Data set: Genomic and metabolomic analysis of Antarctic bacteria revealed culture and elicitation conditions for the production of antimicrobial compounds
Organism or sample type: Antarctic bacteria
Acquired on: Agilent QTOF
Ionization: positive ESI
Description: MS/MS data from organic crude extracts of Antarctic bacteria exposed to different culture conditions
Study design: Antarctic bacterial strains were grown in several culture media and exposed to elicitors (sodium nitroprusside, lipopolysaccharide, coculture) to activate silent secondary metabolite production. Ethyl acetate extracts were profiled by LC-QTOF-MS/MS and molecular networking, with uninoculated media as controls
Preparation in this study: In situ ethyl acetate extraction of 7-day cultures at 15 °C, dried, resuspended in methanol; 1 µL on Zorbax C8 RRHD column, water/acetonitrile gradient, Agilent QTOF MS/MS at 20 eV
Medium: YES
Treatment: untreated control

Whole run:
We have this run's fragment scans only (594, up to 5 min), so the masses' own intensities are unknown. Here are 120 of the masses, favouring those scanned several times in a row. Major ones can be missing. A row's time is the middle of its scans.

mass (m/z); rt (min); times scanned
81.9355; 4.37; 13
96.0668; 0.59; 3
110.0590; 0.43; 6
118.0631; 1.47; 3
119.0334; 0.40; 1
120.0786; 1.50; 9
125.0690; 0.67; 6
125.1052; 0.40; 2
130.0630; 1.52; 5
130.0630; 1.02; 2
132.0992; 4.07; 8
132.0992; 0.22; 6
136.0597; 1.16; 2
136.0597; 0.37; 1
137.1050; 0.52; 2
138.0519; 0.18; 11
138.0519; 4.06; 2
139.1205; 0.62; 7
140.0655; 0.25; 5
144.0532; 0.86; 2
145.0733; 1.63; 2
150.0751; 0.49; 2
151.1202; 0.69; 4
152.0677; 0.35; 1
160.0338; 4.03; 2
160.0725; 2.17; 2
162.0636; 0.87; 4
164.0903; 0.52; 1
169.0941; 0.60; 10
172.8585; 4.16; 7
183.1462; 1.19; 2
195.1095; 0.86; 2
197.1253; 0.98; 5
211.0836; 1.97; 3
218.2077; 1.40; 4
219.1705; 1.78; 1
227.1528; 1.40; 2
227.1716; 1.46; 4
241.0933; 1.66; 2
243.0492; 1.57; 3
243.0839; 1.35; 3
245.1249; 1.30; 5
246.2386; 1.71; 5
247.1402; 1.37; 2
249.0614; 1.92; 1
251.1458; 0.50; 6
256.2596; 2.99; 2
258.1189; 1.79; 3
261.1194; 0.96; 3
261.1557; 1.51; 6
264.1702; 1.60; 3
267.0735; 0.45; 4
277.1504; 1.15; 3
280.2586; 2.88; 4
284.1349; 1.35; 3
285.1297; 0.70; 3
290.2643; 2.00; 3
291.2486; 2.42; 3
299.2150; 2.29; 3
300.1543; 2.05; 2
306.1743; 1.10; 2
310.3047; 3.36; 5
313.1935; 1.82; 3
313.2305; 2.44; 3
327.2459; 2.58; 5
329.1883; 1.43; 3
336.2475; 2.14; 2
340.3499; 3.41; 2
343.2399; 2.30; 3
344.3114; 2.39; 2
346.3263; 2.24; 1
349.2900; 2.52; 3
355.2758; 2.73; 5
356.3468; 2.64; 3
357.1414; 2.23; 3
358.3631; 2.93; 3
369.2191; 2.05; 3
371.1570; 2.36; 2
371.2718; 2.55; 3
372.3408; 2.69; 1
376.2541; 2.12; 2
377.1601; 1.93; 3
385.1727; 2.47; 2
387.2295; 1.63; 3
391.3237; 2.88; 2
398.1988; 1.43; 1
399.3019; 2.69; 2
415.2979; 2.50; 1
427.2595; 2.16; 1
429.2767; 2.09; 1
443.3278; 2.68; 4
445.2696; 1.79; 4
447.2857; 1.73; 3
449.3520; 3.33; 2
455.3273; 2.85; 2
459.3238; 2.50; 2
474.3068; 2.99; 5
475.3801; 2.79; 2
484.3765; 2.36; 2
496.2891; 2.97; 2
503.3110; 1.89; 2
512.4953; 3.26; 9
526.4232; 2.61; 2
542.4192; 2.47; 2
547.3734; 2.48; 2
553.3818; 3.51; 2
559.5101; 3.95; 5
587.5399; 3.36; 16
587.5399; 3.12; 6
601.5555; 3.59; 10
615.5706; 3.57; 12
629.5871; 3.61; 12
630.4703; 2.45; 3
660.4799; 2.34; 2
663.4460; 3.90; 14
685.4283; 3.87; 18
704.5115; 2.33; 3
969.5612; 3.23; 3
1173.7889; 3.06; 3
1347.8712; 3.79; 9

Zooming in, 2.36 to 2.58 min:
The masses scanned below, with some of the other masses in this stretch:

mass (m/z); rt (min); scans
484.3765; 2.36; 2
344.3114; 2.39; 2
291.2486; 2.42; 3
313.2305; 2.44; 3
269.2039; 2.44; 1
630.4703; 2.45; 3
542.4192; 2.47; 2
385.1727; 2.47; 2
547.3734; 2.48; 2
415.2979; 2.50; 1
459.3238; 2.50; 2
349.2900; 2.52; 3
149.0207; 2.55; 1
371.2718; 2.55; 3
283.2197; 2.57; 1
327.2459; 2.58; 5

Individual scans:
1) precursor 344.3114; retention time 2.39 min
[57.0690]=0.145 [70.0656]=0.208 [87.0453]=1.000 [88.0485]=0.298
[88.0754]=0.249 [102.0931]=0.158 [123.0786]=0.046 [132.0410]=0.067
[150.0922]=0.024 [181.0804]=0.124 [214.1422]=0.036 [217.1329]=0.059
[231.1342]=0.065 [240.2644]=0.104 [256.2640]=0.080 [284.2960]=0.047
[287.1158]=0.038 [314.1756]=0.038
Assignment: Best ion formula, uncertain: C20H42NO3+. This scan alone may not settle the call.
Fragment ions:
284.2960: C18H38NO+ (loss of C2H4O2)
256.2640: C16H34NO+ (loss of C4H8O2)
123.0786: C8H11O+
88.0754: C4H10NO+
87.0453: C4H7O2+
70.0656: C4H8N+
57.0690: C4H9+

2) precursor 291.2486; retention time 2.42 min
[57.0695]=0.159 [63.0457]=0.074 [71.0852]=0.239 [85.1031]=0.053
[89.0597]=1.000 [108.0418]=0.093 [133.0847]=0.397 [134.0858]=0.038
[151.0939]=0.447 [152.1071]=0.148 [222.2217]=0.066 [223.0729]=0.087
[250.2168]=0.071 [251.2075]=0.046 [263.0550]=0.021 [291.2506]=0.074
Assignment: Tentatively 2-[2-(2-decoxyethoxy)ethoxy]ethanol, CCCCCCCCCCOCCOCCOCCO or a related isomer (C16H34O4, [M+H]+). This scan alone may not settle the call.
Fragment ions:
291.2506: precursor
71.0852: C5H11+
57.0695: C4H9+

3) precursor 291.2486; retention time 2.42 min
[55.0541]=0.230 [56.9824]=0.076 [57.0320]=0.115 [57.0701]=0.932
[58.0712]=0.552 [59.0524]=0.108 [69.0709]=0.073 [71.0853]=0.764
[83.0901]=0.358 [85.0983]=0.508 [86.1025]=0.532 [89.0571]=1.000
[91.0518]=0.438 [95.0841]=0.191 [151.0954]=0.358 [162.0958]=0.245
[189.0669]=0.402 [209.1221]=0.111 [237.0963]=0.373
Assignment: The ion is C16H35O4+. This scan alone may not settle the call. Much of the strong signal is not assigned to this ion.

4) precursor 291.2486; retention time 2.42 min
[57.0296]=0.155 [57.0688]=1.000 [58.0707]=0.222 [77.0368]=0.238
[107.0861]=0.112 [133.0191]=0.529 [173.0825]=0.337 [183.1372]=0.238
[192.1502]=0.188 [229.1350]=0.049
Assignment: The ion is C16H35O4+. This scan alone may not settle the call.

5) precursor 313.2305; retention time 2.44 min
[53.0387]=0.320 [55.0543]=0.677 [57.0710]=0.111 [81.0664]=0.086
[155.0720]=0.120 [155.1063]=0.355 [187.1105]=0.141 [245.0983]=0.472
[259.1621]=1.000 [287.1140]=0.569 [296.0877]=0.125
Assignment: Comes out with scan 2, and together they fit one molecule, C16H34O4, as [M+H]+ there and [M+Na]+ here. That would make the ion C16H34NaO4+.

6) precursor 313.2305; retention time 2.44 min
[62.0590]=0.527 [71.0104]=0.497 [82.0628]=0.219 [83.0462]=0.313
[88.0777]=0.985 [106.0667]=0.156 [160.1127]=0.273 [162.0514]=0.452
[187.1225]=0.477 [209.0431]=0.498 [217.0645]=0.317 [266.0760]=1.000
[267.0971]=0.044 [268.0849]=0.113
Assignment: Comes out with scan 2, and the two masses fit one molecule, C16H34O4, as [M+H]+ there and [M+Na]+ here. So this ion is probably C16H34NaO4+.

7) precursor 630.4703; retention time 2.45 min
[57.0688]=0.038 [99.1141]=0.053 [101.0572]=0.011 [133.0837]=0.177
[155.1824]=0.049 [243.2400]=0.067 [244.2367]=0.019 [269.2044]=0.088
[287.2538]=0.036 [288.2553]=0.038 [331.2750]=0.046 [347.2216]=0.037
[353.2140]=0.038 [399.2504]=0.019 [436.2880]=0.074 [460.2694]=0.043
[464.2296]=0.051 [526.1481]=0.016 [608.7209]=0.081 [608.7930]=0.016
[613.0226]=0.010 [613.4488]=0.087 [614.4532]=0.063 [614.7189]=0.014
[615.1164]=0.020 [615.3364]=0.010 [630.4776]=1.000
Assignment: Best ion formula, uncertain: C31H68NO11+. This scan alone may not settle the call.

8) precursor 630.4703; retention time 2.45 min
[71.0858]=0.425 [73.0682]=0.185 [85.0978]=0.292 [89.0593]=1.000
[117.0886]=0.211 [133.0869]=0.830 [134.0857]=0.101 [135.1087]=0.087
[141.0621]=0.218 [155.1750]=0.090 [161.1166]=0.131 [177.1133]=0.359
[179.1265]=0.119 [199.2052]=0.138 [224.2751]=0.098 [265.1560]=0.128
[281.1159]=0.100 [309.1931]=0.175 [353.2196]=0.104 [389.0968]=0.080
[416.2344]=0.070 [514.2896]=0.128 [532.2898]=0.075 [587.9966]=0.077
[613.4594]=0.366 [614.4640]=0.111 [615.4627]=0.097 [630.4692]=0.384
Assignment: Likely formula C31H64O11 ([M+NH4]+, ion C31H68NO11+). This scan alone may not settle the call.
Fragment ions:
630.4692: precursor
265.1560: C19H21O+
199.2052: C13H27O+
179.1265: C8H19O4+
177.1133: C8H17O4+
161.1166: C8H17O3+
133.0869: C6H13O3+
89.0593: C4H9O2+
71.0858: C5H11+
Chance of each structure for C31H64O11 [M+NH4]+:
0.38 CCCCCCCCCCCOCCOCCOCCOCCOCCOCCOCCOCCOCCOCCO
0.62 other

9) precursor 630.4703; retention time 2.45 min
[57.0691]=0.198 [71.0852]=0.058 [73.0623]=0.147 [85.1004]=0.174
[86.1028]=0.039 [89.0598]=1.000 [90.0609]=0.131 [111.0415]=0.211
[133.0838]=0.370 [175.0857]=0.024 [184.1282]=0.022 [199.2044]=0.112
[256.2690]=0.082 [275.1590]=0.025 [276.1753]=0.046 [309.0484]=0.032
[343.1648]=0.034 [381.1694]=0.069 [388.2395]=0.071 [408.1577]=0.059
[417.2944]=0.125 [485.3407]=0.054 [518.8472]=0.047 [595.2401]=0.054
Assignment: Likely formula C31H64O11 ([M+NH4]+, ion C31H68NO11+). This scan alone may not settle the call.
Fragment ions:
276.1753: C20H22N+
199.2044: C13H27O+
133.0838: C6H13O3+
89.0598: C4H9O2+
85.1004: C6H13+
71.0852: C5H11+
57.0691: C4H9+
Chance of each structure for C31H64O11 [M+NH4]+:
0.39 CCCCCCCCCCCOCCOCCOCCOCCOCCOCCOCCOCCOCCOCCO
0.03 CCCCCC(CCCCC)OCCOCCOCCOCCOCCOCCOCCOCCOCCOCCO
0.58 other

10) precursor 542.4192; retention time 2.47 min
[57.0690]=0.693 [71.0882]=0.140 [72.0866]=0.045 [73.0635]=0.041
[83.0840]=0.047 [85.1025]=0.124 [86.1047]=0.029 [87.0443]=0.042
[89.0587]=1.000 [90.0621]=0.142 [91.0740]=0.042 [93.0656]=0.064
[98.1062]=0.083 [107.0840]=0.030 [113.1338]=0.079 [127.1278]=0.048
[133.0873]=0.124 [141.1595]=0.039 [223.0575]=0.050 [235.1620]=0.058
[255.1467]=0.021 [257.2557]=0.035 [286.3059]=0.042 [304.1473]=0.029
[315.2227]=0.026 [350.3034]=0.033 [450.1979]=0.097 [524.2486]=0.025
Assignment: Tentatively CCCCCCCCCCCOCCOCCOCCOCCOCCOCCOCCOCCO or a related isomer (C27H56O9, [M+NH4]+). This scan alone may not settle the call.
Fragment ions:
91.0740: C4H11O2+
89.0587: C4H9O2+
87.0443: C4H7O2+
85.1025: C6H13+
83.0840: C6H11+
73.0635: C4H9O+
57.0690: C4H9+

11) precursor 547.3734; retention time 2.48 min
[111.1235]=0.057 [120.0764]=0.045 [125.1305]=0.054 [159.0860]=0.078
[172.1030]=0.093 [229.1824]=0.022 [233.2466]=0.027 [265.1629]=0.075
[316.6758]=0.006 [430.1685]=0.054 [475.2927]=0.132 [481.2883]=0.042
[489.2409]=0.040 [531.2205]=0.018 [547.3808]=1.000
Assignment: Appears at about the same time as scan 10, and the two masses fit one molecule, C27H56O9, as [M+NH4]+ there and [M+Na]+ here. That would make the ion C27H56NaO9+.

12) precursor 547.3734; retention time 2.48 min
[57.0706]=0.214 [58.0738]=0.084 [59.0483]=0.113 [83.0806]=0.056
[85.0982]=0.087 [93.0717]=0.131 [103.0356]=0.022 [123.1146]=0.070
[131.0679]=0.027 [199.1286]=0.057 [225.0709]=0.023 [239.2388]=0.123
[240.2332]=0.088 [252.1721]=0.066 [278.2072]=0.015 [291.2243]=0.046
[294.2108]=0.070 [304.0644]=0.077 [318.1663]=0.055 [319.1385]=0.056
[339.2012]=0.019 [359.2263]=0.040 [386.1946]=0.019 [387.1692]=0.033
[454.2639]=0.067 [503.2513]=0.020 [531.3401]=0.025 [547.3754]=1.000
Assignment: Elutes with scan 10, and the two masses fit one molecule, C27H56O9, as [M+NH4]+ there and [M+Na]+ here. That would make the ion C27H56NaO9+.

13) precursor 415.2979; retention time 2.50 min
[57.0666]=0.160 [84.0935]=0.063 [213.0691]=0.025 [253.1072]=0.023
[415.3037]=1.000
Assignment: The ion is C21H44NaO6+. Another ion of the same compound would help confirm this.

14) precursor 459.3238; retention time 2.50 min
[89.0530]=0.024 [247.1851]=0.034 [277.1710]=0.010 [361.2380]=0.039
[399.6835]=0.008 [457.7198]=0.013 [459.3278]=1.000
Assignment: The ion is C23H48NaO7+. Another ion of the same compound would help confirm this.

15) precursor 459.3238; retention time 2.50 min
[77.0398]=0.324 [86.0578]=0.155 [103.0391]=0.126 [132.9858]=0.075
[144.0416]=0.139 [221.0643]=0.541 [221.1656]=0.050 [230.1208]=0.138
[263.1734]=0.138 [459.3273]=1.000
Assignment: Best ion formula, uncertain: C23H48NaO7+. Another ion of the same compound would help confirm this.

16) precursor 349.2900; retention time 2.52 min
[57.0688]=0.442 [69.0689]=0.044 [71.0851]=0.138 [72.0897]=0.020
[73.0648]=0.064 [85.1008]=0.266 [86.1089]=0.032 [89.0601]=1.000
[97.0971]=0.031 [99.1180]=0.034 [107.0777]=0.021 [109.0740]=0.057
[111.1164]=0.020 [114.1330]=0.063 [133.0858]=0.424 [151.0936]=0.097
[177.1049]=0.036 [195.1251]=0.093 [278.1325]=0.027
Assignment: The ion is C19H41O5+. This scan alone may not settle the call.
Fragment ions:
85.1008: C6H13+
73.0648: C4H9O+
71.0851: C5H11+
69.0689: C5H9+
57.0688: C4H9+

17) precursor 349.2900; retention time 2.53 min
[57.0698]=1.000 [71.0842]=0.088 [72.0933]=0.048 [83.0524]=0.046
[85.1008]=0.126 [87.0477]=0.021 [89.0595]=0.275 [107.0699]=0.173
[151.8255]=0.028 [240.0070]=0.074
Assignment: Tentatively 2-[2-[2-(2-undecoxyethoxy)ethoxy]ethoxy]ethanol, CCCCCCCCCCCOCCOCCOCCOCCO or a related isomer (C19H40O5, [M+H]+).
Fragment ions:
107.0699: C4H11O3+
85.1008: C6H13+
71.0842: C5H11+
57.0698: C4H9+

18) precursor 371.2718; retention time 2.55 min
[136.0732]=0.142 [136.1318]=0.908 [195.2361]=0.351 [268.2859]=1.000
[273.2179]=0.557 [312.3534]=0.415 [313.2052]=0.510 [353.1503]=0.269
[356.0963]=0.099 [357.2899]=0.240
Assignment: Comes out with scan 17, and together they fit one molecule, C19H40O5, as [M+H]+ there and [M+Na]+ here. So this ion is probably C19H40NaO5+.

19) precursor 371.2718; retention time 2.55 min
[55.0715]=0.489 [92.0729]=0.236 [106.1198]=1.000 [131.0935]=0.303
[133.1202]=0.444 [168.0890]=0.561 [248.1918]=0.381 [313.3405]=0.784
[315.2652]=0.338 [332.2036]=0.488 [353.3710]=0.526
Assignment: Comes out with scan 17, and the two masses fit one molecule, C19H40O5, as [M+H]+ there and [M+Na]+ here. The ion is then C19H40NaO5+.

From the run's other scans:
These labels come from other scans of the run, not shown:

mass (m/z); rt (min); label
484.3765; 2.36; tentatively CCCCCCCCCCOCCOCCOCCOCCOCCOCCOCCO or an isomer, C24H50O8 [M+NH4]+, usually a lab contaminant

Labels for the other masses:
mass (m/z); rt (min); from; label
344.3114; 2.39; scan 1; tentatively C20H42NO3+
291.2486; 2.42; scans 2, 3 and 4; tentatively 2-[2-(2-decoxyethoxy)ethoxy]ethanol or an isomer, C16H34O4 [M+H]+, usually a lab contaminant
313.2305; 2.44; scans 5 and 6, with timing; probably [M+Na]+ of the molecule that gives 291.2486 (tentatively 2-[2-(2-decoxyethoxy)ethoxy]ethanol or an isomer), usually a lab contaminant
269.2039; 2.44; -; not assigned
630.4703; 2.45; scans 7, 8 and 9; probably C31H64O11 [M+NH4]+
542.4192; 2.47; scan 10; tentatively CCCCCCCCCCCOCCOCCOCCOCCOCCOCCOCCOCCO or an isomer, C27H56O9 [M+NH4]+, usually a lab contaminant
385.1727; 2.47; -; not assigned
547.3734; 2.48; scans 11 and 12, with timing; probably [M+Na]+ of the molecule that gives 542.4192 (tentatively CCCCCCCCCCCOCCOCCOCCOCCOCCOCCOCCOCCO or an isomer), usually a lab contaminant
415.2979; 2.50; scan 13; probably C21H44NaO6+, in a PEG-type series, so probably a contaminant
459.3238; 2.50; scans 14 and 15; probably C23H48NaO7+, in a PEG-type series, so probably a contaminant
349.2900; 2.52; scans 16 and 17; tentatively 2-[2-[2-(2-undecoxyethoxy)ethoxy]ethoxy]ethanol or an isomer, C19H40O5 [M+H]+, usually a lab contaminant
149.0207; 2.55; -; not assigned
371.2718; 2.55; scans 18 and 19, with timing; probably [M+Na]+ of the molecule that gives 349.2900 (C19H40O5), usually a lab contaminant
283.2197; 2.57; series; probably a PEG-type polymer or detergent, one of a series 44.026 Da apart in neutral mass
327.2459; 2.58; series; probably a PEG-type polymer or detergent, one of a series 44.026 Da apart in neutral mass

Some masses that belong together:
- At 2.42 min, 2 masses probably come from one molecule, tentatively 2-[2-(2-decoxyethoxy)ethoxy]ethanol or an isomer (C16H34O4), usually a lab contaminant: 291.2486 [M+H]+ and 313.2305 [M+Na]+.
- At 2.47 min, 2 masses probably come from one molecule, tentatively CCCCCCCCCCCOCCOCCOCCOCCOCCOCCOCCOCCO or an isomer (C27H56O9), usually a lab contaminant: 542.4192 [M+NH4]+ and 547.3734 [M+Na]+.
- At 2.52 min, 2 masses probably come from one molecule, tentatively 2-[2-[2-(2-undecoxyethoxy)ethoxy]ethoxy]ethanol or an isomer (C19H40O5), usually a lab contaminant: 349.2900 [M+H]+ and 371.2718 [M+Na]+.